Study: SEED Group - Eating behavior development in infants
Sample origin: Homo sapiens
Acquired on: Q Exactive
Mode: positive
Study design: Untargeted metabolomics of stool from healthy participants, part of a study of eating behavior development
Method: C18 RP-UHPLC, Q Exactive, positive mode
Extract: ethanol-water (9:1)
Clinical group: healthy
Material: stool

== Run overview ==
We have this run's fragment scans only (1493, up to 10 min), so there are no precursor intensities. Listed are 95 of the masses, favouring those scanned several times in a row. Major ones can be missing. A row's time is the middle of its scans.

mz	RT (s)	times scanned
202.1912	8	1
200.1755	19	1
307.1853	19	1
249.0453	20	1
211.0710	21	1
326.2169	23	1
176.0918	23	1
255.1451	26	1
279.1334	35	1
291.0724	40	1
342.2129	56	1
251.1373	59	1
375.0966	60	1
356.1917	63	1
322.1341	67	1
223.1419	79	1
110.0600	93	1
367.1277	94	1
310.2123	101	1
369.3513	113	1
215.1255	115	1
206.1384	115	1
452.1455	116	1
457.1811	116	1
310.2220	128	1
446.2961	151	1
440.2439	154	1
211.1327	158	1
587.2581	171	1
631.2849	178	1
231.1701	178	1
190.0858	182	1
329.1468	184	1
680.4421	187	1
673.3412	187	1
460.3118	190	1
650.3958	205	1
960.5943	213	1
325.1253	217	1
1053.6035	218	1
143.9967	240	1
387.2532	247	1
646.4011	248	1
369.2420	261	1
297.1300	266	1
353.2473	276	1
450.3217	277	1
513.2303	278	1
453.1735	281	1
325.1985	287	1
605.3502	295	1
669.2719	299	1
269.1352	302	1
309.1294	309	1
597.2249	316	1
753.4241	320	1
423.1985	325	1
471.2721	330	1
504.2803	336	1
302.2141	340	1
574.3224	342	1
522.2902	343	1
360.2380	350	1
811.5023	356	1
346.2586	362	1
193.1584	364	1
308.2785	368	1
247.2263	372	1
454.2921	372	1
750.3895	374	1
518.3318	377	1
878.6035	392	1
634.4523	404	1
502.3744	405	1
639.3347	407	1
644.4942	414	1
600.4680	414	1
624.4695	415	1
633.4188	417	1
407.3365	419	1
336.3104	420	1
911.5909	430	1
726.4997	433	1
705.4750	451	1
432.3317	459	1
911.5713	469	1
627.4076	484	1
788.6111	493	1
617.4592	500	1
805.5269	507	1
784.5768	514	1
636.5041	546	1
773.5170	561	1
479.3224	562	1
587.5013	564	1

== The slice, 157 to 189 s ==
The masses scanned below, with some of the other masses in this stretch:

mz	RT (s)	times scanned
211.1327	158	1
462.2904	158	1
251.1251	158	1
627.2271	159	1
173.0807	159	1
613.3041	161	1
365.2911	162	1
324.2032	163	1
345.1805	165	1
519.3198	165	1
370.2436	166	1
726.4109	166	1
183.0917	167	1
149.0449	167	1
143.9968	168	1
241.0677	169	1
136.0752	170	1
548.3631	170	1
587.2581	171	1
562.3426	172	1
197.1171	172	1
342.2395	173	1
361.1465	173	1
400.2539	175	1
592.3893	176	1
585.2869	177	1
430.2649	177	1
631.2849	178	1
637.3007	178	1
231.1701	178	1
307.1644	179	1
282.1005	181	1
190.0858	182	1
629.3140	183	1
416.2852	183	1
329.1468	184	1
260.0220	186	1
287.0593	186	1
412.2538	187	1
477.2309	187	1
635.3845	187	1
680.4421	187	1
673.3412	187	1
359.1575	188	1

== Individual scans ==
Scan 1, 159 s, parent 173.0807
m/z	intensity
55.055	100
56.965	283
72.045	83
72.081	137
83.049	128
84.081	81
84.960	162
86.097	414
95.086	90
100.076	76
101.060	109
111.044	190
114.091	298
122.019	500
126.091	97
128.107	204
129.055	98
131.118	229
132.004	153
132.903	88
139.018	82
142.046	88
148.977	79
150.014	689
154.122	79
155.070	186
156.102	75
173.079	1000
Losses from the precursor: H2O to 155.070. Low-mass fragments fit 155.070 C8H11O3+, 129.055 C6H9O3+, 111.044 C6H7O2+, 101.060 C5H9O2+, 100.076 C5H10NO+, 95.086 C7H11+, 83.049 C5H7O+, 55.055 C4H7+.

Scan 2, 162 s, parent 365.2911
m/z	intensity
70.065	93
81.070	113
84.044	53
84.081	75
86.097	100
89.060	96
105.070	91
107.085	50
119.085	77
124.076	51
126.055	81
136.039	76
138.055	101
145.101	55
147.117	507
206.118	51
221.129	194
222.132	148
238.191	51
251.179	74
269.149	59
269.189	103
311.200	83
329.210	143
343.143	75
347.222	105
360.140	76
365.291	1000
Low-mass fragments fit 147.117 C11H15+, 145.101 C11H13+, 138.055 C7H8NO2+, 126.055 C6H8NO2+, 124.076 C7H10NO+, 119.085 C9H11+, 107.085 C8H11+, 105.070 C8H9+, 89.060 C4H9O2+, 86.097 C5H12N+, 84.081 C5H10N+, 84.044 C4H6NO+, 81.070 C6H9+, 70.065 C4H8N+. Ranked ion formulas (unconfirmed): C20H37N4O2+, score 0.09.

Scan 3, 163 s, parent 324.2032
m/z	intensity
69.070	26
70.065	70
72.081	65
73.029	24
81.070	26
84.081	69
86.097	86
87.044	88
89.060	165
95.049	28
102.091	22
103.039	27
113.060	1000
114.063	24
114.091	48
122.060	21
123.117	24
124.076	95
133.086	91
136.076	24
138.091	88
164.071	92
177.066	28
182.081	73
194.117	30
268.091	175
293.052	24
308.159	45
Low-mass fragments fit 138.091 C8H12NO+, 124.076 C7H10NO+, 113.060 C6H9O2+, 89.060 C4H9O2+, 87.044 C4H7O2+, 86.097 C5H12N+, 84.081 C5H10N+, 72.081 C4H10N+, 70.065 C4H8N+.

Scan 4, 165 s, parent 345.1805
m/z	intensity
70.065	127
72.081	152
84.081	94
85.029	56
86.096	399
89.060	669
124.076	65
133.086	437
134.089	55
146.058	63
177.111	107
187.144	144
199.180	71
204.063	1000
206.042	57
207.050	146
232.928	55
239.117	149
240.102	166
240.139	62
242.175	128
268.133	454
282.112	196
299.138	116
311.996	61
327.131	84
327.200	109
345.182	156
The ion is C19H25N2O4+. This scan alone may not settle the call.
Peak assignments: 70.065 C4H8N+; 72.081 C4H10N+; 84.081 C5H10N+; 85.029 C4H5O2+; 86.096 C5H12N+; 124.076 C7H10NO+; 187.144 C9H19N2O2+; 239.117 C15H15N2O+; 240.102 C15H14NO2+; 240.139 C16H18NO+; 268.133 C17H18NO2+ loss of C2H7NO2; 282.112 C17H16NO3+; 345.182 C19H25N2O4+ (precursor)

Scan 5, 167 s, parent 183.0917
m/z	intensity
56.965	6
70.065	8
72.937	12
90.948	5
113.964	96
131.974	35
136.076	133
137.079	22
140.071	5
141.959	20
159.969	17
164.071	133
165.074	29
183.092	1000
Likely inorganic or metal-containing ion. This scan alone may not settle the call.

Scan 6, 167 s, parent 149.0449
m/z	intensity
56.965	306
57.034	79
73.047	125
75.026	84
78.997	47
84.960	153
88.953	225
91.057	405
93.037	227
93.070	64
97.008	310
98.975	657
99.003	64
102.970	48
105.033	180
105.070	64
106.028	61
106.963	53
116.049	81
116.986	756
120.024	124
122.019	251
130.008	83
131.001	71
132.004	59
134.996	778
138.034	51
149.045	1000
Tentative composition C5H9O5+. The call may need more than this one scan. Much of the strong signal is not assigned to this ion.

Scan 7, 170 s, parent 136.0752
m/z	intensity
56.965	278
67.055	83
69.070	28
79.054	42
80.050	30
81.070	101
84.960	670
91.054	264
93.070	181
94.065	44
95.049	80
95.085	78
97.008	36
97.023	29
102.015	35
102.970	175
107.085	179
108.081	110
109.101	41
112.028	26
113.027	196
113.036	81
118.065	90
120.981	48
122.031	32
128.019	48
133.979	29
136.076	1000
The ion is C8H10NO+.

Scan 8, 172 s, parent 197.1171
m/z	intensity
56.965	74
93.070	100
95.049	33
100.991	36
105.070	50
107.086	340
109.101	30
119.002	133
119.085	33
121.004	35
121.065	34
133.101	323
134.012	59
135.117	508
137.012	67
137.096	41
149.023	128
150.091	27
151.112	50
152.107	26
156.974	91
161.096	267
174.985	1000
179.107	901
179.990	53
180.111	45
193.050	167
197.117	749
The ion is C11H17O3+.
Peak assignments: 93.070 C7H9+; 105.070 C8H9+ loss of C3H8O3; 107.086 C8H11+ loss of C3H6O3; 135.117 C10H15+ loss of CH2O3; 137.096 C9H13O+ loss of C2H4O2; 151.112 C10H15O+ loss of CH2O2; 161.096 C11H13O+ loss of 2 H2O; 179.107 C11H15O2+ loss of H2O; 197.117 C11H17O3+ (precursor)

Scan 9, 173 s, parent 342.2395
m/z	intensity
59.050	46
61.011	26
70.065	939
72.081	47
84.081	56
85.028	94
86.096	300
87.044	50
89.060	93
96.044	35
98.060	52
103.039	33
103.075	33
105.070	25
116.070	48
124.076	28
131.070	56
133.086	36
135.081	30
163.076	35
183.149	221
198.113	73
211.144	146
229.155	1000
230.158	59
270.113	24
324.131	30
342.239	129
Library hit: diprotin A; C17H31N3O4; [M+H]+; CCC(C)C(N)C(=O)N1CCCC1C(=O)NC(C(=O)O)C(C)CC. No standard was run, so an isomer is possible.
Peak assignments: 70.065 C4H8N+; 72.081 C4H10N+; 84.081 C5H10N+; 86.096 C5H12N+; 98.060 C5H8NO+; 116.070 C5H10NO2+; 163.076 C10H11O2+; 183.149 C10H19N2O+; 211.144 C11H19N2O2+; 229.155 C11H21N2O3+; 342.239 C17H32N3O4+ (precursor)

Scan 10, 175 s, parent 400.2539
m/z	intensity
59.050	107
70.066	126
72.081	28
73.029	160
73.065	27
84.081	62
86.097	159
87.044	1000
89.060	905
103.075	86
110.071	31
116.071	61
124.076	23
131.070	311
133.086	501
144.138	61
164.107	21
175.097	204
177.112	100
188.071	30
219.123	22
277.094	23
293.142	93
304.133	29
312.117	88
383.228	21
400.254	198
Ion C17H38NO9+, likely [M+NH4]+ of C17H34O9; structure open.
Peak assignments: 59.050 C3H7O+; 73.029 C3H5O2+; 87.044 C4H7O2+; 89.060 C4H9O2+; 103.075 C5H11O2+; 131.070 C6H11O3+; 175.097 C8H15O4+; 177.112 C8H17O4+; 400.254 C17H38NO9+ (precursor)

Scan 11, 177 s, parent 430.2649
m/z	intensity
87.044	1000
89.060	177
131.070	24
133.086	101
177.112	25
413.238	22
Ion C18H40NO10+, likely [M+NH4]+ of C18H36O10; structure open.
Peak assignments: 87.044 C4H7O2+; 89.060 C4H9O2+
Ranked candidates for C18H36O10 [M+NH4]+: 0.19 CC(=O)OCCOCCOCCOCCOCCOCCOCCOCCO (in silico); 0.04 OCCOCCOCCOC=COCCOCCOCCOCCOCCO; 0.77 something else

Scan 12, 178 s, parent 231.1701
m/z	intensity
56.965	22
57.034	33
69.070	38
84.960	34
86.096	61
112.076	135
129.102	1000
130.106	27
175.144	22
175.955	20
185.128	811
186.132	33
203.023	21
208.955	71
Ion C11H23N2O3+, likely [M+H]+ of C11H22N2O3; structure open.
Peak assignments: 86.096 C5H12N+; 112.076 C6H10NO+; 129.102 C6H13N2O+; 185.128 C9H17N2O2+ loss of C2H6O

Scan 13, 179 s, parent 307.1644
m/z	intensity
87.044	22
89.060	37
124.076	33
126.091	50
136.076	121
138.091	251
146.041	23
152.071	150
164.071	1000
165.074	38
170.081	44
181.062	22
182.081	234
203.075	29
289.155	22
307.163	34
The ion is C16H23N2O4+.
Peak assignments: 126.091 C7H12NO+; 136.076 C8H10NO+; 138.091 C8H12NO+; 152.071 C8H10NO2+; 164.071 C9H10NO2+; 170.081 C8H12NO3+; 182.081 C9H12NO3+; 307.163 C16H23N2O4+ (precursor)

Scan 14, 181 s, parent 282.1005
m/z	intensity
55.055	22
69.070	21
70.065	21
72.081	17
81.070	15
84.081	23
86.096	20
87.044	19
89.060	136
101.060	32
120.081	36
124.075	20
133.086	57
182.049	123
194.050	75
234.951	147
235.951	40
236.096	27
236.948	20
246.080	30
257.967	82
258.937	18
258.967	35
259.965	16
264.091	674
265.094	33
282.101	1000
Tentative composition C11H16N5O2S+.
Peak assignments: 101.060 C5H9O2+; 120.081 C8H10N+; 182.049 C6H8N5S+; 194.050 C7H8N5S+ loss of C4H8O2; 236.096 C10H14N5S+ loss of CH2O2; 246.080 C11H12N5S+ loss of 2 H2O; 264.091 C11H14N5OS+ loss of H2O; 282.101 C11H16N5O2S+ (precursor)

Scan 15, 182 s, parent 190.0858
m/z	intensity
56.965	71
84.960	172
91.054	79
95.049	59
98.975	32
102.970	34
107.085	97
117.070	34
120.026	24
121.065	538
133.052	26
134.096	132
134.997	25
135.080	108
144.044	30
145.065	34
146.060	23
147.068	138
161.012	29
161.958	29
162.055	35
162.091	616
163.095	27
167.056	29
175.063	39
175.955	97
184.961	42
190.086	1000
The ion is C11H12NO2+.
Peak assignments: 91.054 C7H7+ loss of C4H5NO2; 95.049 C6H7O+ loss of C5H5NO; 107.085 C8H11+ loss of C3HNO2; 117.070 C9H9+ loss of C2H3NO2; 121.065 C8H9O+ loss of C3H3NO; 134.096 C9H12N+ loss of C2O2; 135.080 C9H11O+ loss of C2HNO; 144.044 C9H6NO+ loss of C2H6O; 145.065 C10H9O+ loss of CH3NO; 147.068 C9H9NO+•; 162.055 C9H8NO2+ loss of C2H4; 162.091 C10H12NO+ loss of CO; 190.086 C11H12NO2+ (precursor)

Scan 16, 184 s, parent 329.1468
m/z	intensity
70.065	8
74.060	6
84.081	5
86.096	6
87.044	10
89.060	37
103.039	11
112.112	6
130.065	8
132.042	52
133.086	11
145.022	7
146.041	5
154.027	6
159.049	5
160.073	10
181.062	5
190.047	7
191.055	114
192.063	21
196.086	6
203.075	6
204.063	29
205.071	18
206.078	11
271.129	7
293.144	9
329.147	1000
Ion C16H22N2NaO4+, likely [M+Na]+ of C16H22N2O4; structure open.
Peak assignments: 70.065 C4H8N+; 74.060 C3H8NO+; 84.081 C5H10N+; 86.096 C5H12N+; 87.044 C4H7O2+; 103.039 C4H7O3+; 112.112 C7H14N+; 130.065 C9H8N+; 132.042 C6H7NNaO+; 145.022 C2H6N2NaO4+; 160.073 C8H11NNaO+; 181.062 C11H10NaO+; 190.047 C8H9NNaO3+; 191.055 C8H10NNaO3+•; 192.063 C8H11NNaO3+; 204.063 C9H11NNaO3+; 205.071 C9H12NNaO3+•; 206.078 C9H13NNaO3+; 329.147 C16H22N2NaO4+ (precursor)

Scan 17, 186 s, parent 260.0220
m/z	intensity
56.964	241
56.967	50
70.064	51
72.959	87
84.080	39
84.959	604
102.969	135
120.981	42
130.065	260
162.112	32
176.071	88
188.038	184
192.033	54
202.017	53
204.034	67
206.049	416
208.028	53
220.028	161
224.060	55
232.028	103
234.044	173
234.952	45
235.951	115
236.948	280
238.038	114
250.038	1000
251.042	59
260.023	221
Probably not a sample metabolite as such: calcium adduct ion, CaC11H10NO4+.

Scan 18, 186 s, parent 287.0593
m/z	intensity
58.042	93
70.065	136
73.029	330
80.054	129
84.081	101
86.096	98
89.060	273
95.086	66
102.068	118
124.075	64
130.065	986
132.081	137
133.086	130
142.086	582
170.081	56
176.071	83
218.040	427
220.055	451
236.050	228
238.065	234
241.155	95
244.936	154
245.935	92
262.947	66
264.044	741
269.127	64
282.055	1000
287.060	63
Low-mass fragments fit 132.081 C9H10N+, 130.065 C9H8N+, 95.086 C7H11+, 89.060 C4H9O2+, 86.096 C5H12N+, 84.081 C5H10N+, 73.029 C3H5O2+, 70.065 C4H8N+.

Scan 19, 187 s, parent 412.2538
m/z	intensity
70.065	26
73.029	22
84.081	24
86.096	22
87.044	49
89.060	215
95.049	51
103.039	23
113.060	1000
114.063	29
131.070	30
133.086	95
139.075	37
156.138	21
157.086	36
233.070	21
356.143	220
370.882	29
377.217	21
Ion C18H38NO9+, likely [M+NH4]+ of C18H34O9; structure open.
Peak assignments: 87.044 C4H7O2+; 89.060 C4H9O2+; 95.049 C6H7O+; 113.060 C6H9O2+
Ranked candidates for C18H34O9 [M+NH4]+: 0.24 C=C(C)C(=O)OCCOCCOCCOCCOCCOCCOCCO; 0.05 C#COCCOCCOCCOCCOCCOCCOCCOCCO; 0.71 something else

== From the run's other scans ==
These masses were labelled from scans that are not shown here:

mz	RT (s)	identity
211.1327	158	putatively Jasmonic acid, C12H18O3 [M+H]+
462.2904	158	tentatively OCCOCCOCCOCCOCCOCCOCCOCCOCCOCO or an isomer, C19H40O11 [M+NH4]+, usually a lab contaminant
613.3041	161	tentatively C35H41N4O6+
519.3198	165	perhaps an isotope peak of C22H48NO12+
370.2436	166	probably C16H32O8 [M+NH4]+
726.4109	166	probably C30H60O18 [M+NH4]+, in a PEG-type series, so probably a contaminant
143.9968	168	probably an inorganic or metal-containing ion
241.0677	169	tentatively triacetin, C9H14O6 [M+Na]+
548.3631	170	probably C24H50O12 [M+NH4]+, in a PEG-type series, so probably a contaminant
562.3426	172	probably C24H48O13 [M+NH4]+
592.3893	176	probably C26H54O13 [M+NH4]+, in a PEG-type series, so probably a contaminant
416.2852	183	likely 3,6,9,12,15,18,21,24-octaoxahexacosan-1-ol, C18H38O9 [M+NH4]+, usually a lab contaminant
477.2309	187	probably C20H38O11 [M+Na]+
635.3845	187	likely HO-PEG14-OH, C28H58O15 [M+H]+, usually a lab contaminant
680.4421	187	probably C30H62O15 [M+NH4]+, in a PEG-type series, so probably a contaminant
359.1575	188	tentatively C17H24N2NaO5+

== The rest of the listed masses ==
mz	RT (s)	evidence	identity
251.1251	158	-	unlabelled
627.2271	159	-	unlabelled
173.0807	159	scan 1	unlabelled
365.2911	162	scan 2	unlabelled
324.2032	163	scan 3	unlabelled
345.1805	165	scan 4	probably C19H25N2O4+
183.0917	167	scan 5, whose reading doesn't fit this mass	unlabelled
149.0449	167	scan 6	tentatively C5H9O5+ (the spectrum may be mixed)
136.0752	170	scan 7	probably C8H10NO+
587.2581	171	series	probably an ethoxylated polymer, one of a series with steps of C2H4O
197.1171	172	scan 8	C11H17O3+
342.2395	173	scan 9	putatively diprotin A or an isomer, C17H31N3O4 [M+H]+
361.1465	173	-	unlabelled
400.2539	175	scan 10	probably C17H34O9 [M+NH4]+
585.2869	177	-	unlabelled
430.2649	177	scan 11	probably C18H36O10 [M+NH4]+
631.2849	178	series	probably an ethoxylated polymer, one of a series with steps of C2H4O
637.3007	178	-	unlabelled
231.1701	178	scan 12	probably C11H22N2O3 [M+H]+
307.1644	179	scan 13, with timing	probably [M+H]+ of the molecule that gives 329.1468 (C16H22N2O4)
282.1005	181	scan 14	tentatively C11H16N5O2S+
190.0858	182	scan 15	C11H12NO2+
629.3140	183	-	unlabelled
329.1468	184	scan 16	probably C16H22N2O4 [M+Na]+
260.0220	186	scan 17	probably a calcium adduct ion
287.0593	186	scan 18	unlabelled
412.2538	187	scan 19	probably C18H34O9 [M+NH4]+
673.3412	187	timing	probably [M+K]+ of the molecule that gives 635.3845 (likely HO-PEG14-OH), usually a lab contaminant

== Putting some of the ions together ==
- At 184 s, 2 masses probably come from one molecule, C16H22N2O4: 329.1468 [M+Na]+ and 307.1644 [M+H]+.
- At 187 s, 2 masses probably come from one molecule, likely HO-PEG14-OH (C28H58O15), usually a lab contaminant: 635.3845 [M+H]+ and 673.3412 [M+K]+.